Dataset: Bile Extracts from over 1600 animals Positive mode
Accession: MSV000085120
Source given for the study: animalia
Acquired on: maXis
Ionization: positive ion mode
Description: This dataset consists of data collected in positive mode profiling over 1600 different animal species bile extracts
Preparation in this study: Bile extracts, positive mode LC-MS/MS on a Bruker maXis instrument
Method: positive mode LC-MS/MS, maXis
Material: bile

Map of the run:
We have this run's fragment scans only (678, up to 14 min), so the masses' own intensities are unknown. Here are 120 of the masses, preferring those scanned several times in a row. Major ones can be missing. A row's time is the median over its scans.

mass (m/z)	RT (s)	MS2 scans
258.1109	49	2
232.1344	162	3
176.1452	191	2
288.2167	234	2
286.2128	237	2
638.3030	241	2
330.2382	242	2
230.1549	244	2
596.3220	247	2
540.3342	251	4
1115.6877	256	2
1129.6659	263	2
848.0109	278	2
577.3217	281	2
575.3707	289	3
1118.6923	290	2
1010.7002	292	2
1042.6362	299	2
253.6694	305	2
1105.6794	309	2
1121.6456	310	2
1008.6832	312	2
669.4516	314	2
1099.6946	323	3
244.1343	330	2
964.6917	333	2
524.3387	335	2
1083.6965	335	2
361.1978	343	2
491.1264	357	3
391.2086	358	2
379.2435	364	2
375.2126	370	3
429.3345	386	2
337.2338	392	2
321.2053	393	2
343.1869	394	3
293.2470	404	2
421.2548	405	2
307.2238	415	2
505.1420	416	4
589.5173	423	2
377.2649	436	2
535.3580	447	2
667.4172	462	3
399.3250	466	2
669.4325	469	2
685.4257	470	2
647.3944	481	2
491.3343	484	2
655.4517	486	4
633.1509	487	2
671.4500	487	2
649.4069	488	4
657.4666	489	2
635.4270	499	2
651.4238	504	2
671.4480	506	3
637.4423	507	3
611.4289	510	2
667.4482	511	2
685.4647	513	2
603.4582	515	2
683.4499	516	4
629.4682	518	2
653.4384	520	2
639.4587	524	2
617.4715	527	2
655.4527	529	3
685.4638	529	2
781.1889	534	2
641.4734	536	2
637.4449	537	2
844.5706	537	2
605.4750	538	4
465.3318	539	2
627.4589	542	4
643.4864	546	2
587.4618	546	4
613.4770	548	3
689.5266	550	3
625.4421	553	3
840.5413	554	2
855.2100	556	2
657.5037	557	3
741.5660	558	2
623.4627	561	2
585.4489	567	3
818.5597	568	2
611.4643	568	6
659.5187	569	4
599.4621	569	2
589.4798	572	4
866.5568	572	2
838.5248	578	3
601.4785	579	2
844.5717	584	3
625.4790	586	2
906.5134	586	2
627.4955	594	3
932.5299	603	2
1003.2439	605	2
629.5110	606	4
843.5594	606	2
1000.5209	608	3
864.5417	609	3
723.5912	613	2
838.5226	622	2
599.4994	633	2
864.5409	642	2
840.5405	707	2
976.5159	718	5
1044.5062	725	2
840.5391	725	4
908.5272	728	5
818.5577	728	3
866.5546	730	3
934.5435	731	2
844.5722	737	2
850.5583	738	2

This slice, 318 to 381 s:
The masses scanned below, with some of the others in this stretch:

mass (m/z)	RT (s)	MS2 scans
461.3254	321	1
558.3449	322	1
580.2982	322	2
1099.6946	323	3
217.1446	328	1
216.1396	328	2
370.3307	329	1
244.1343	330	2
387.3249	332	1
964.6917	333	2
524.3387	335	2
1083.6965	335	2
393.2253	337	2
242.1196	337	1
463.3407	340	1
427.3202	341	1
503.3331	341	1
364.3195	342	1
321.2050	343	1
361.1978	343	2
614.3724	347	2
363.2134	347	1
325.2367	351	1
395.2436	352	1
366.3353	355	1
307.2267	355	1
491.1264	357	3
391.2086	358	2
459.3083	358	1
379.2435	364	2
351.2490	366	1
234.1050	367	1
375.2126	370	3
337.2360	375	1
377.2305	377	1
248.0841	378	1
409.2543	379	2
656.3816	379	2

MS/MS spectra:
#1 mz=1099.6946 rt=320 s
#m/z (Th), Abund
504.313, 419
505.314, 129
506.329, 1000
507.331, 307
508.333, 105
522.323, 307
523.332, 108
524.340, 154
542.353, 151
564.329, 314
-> Ion formula probably C54H105N2O16P2+. Another ion of the same compound would help confirm this.

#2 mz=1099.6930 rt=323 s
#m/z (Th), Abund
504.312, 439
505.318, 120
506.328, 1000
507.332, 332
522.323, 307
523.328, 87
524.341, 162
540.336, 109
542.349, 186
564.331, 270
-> Ion formula probably C54H105N2O16P2+. Another ion of the same compound would help confirm this.

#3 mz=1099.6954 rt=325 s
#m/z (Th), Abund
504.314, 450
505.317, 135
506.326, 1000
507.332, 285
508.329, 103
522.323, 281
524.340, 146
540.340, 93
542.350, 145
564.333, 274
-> A weak lead: PC 19:1, C27H52NO8P, [2M+H]+. Another ion of the same compound would help confirm this. (p = 0.67)

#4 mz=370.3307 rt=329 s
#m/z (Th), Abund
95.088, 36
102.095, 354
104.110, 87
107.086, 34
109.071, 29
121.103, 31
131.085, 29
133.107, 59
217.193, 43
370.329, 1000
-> Ion formula probably C22H44NO3+.

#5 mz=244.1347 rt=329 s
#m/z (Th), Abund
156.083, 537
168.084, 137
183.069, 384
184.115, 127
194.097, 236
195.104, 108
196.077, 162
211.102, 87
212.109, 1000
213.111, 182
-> Probably not a sample metabolite as such: calcium adduct ion, CaC14H22N+. (p = 0.70)

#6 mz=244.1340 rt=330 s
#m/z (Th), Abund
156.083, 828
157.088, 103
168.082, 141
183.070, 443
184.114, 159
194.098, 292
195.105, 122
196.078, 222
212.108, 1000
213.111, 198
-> Probably not a sample metabolite as such: calcium adduct ion, CaC14H22N+. (p = 0.70)

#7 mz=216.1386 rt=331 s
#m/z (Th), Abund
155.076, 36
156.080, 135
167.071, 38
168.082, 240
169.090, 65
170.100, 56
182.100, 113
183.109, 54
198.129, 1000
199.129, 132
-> Mass differences fit H2O to 198.129. Small ions: 156.080 C11H10N+. No confident formula. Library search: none.

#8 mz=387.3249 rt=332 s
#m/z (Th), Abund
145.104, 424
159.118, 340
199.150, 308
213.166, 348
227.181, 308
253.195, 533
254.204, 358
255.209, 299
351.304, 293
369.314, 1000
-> Likely formula C26H46O4 ([M+H-2H2O]+, ion C26H43O2+). Much of the strong signal is not assigned to this ion.

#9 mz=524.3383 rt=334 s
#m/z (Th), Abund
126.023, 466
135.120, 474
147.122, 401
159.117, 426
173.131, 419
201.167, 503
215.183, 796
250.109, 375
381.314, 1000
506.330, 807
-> Level 4: C29H50NO5S+.
Annotated peaks: 506.330 = C29H48NO4S+ (loss of H2O); 381.314 = C27H41O+; 215.183 = C13H27S+; 201.167 = C12H25S+; 173.131 = C13H17+; 159.117 = C12H15+; 126.023 = C2H8NO3S+

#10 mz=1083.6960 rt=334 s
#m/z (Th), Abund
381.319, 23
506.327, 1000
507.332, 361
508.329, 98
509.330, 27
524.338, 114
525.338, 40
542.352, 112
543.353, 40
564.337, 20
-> The ion is C58H103N2O12S2+. (p = 0.94) Likely class: Steroids and steroid derivatives.

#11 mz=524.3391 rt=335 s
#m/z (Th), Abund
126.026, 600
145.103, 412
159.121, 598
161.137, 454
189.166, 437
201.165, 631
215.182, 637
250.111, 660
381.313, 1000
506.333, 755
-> Formula candidates: C29H50NO5S+, score 0.39. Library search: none. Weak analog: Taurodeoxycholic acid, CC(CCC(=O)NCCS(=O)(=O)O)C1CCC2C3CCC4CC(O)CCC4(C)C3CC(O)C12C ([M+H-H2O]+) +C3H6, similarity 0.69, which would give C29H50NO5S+.

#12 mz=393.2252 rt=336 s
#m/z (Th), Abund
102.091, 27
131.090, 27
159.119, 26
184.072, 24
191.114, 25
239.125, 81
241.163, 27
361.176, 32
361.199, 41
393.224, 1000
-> Mass differences fit CH4O to 361.199. No confident formula. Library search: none.

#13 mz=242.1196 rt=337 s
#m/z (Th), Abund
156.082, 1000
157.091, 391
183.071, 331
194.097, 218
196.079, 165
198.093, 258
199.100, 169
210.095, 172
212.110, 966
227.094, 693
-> Mass differences fit CH2O to 212.110, CH4O to 210.095, C2H6O to 196.079. No confident formula. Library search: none.

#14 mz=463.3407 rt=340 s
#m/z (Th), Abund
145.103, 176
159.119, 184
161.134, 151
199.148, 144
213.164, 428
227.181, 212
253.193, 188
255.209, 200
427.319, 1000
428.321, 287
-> Level 2: C28H48O6 | [M+H-H2O]+ | COC(=O)C(CO)CCCC(C)C1CCC2C3C(O)CC4CC(O)CCC4(C)C3CC(O)C12C.
Annotated peaks: 427.319 = C28H43O3+ (loss of 2 H2O); 255.209 = C19H27+; 253.193 = C19H25+; 213.164 = C16H21+; 199.148 = C15H19+; 161.134 = C12H17+

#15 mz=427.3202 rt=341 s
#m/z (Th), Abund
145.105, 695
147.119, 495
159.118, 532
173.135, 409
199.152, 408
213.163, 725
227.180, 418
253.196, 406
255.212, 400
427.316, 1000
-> The ion is C28H43O3+. This scan alone may not settle the call. Much of the strong signal is not assigned to this ion.

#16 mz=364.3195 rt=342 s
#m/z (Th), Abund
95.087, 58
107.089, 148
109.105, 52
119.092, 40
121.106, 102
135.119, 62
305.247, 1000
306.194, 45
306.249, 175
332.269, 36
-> Mass differences fit C3H9N to 305.247. Small ions: 95.087 C7H11+. Formula candidates: C23H42NO2+, score 0.33. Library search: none.

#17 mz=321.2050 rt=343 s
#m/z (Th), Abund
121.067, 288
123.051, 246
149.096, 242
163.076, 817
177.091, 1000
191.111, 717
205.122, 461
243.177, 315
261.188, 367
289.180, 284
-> The ion is C19H29O4+. Much of the strong signal is not assigned to this ion.

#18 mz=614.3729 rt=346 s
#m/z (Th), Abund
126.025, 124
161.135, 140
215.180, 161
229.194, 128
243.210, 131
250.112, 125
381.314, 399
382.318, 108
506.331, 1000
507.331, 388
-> No confident formula. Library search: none.

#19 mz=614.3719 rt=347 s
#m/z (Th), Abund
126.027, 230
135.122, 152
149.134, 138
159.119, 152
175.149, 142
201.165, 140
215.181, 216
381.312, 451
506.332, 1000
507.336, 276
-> Ion formula probably C32H56NO8S+. (p = 0.59).
Annotated peaks: 506.332 = C29H48NO4S+ (loss of C3H8O4); 381.312 = C27H41O+; 215.181 = C13H27S+; 201.165 = C15H21+; 175.149 = C13H19+; 159.119 = C9H19S+

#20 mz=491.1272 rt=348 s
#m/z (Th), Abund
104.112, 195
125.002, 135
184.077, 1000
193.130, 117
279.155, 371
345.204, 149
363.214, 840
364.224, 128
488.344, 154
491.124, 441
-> No confident formula. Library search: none.

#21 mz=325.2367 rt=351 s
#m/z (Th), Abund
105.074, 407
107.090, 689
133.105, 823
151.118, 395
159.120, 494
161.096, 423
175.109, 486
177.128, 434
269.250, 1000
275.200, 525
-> Ion formula probably C19H33O4+. Much of the strong signal is not assigned to this ion.

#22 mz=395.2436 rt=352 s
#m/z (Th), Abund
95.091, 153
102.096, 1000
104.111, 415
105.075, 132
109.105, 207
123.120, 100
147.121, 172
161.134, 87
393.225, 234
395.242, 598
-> No confident formula. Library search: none.

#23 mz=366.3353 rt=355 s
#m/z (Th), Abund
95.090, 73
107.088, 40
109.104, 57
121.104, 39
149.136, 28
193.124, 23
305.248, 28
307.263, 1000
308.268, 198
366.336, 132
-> Mass differences fit C3H9N to 307.263. Formula candidates: C23H44NO2+, score 0.60. The first would be C23H43NO2 as [M+H]+. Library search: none.

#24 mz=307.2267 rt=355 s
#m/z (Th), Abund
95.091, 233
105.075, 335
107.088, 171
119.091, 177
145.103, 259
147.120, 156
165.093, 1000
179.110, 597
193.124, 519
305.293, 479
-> Ion formula probably C19H31O3+. This scan alone may not settle the call. Much of the strong signal is not assigned to this ion.

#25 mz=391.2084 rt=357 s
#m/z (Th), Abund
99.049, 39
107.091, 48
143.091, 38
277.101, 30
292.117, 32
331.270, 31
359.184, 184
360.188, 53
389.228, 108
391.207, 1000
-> Ion formula probably C20H32NaO6+.

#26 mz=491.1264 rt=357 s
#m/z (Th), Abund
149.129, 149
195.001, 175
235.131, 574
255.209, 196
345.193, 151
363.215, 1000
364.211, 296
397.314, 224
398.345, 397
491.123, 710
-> Ion formula probably C28H25Cl2N2O2+. Another ion of the same compound would help confirm this. Much of the strong signal is not assigned to this ion.

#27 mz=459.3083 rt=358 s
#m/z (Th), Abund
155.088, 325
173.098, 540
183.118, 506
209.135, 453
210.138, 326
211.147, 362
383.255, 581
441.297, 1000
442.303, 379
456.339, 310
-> Ion formula probably C28H43O5+. (p = 0.85).
Annotated peaks: 441.297 = C28H41O4+ (loss of H2O); 383.255 = C25H35O3+ (loss of C3H8O2); 211.147 = C16H19+; 183.118 = C14H15+

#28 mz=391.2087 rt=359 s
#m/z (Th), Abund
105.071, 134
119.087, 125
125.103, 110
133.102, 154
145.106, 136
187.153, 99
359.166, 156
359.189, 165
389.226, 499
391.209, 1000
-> Small ions: 133.102 C10H13+, 105.071 C8H9+. No confident formula. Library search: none.

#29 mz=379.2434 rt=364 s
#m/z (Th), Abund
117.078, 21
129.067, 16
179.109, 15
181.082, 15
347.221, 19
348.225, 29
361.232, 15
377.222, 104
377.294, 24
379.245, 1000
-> The ion is C20H36NaO5+. Another ion of the same compound would help confirm this.

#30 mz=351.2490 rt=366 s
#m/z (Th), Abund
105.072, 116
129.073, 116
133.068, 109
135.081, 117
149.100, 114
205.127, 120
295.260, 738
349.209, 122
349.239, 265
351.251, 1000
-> Ion formula probably C19H36NaO4+. Another ion of the same compound would help confirm this.

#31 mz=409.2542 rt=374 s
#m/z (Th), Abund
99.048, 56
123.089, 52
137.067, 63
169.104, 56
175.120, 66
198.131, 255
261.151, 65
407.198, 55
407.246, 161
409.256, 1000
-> No confident formula. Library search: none.

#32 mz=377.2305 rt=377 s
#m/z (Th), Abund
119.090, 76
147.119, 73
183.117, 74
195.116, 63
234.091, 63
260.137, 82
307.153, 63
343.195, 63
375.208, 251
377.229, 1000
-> Ion formula probably C20H34NaO5+. This scan alone may not settle the call.

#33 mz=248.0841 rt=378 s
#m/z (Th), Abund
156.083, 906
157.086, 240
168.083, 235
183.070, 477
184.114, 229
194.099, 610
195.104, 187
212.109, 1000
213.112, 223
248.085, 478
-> Ion formula probably C14H15ClNO+. Much of the strong signal is not assigned to this ion.

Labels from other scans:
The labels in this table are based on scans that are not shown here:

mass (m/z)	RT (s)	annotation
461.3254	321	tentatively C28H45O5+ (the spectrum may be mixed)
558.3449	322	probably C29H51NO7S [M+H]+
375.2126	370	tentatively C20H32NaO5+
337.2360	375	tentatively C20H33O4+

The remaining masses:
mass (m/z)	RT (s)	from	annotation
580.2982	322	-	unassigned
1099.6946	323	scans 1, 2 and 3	tentatively PC 19:1, C27H52NO8P [2M+H]+
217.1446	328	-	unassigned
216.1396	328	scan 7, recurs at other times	unassigned (perhaps background, or a peak's tail)
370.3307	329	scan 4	tentatively C22H44NO3+
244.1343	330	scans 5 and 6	probably a calcium adduct ion
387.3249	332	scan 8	probably C26H46O4 [M+H-2H2O]+ (the spectrum may be mixed)
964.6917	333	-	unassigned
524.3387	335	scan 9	C29H50NO5S+
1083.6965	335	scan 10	C58H103N2O12S2+
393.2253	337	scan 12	unassigned
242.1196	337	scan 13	unassigned
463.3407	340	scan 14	putatively COC(=O)C(CO)CCCC(C)C1CCC2C3C(O)CC4CC(O)CCC4(C)C3CC(O)C12C, C28H48O6 [M+H-H2O]+
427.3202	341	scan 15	probably C28H43O3+ (the spectrum may be mixed)
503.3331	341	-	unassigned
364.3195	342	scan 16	unassigned
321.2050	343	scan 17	probably C19H29O4+ (the spectrum may be mixed)
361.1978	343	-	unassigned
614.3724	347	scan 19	tentatively C32H56NO8S+
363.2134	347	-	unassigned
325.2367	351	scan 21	tentatively C19H33O4+ (the spectrum may be mixed)
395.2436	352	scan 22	unassigned
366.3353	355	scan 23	unassigned
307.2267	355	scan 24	tentatively C19H31O3+ (the spectrum may be mixed)
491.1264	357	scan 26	tentatively C28H25Cl2N2O2+ (the spectrum may be mixed)
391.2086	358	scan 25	tentatively C20H32NaO6+
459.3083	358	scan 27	tentatively C28H43O5+
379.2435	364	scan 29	probably C20H36NaO5+
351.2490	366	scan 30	tentatively C19H36NaO4+
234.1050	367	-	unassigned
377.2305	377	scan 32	tentatively C20H34NaO5+
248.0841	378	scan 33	tentatively C14H15ClNO+ (the spectrum may be mixed)
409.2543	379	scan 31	unassigned
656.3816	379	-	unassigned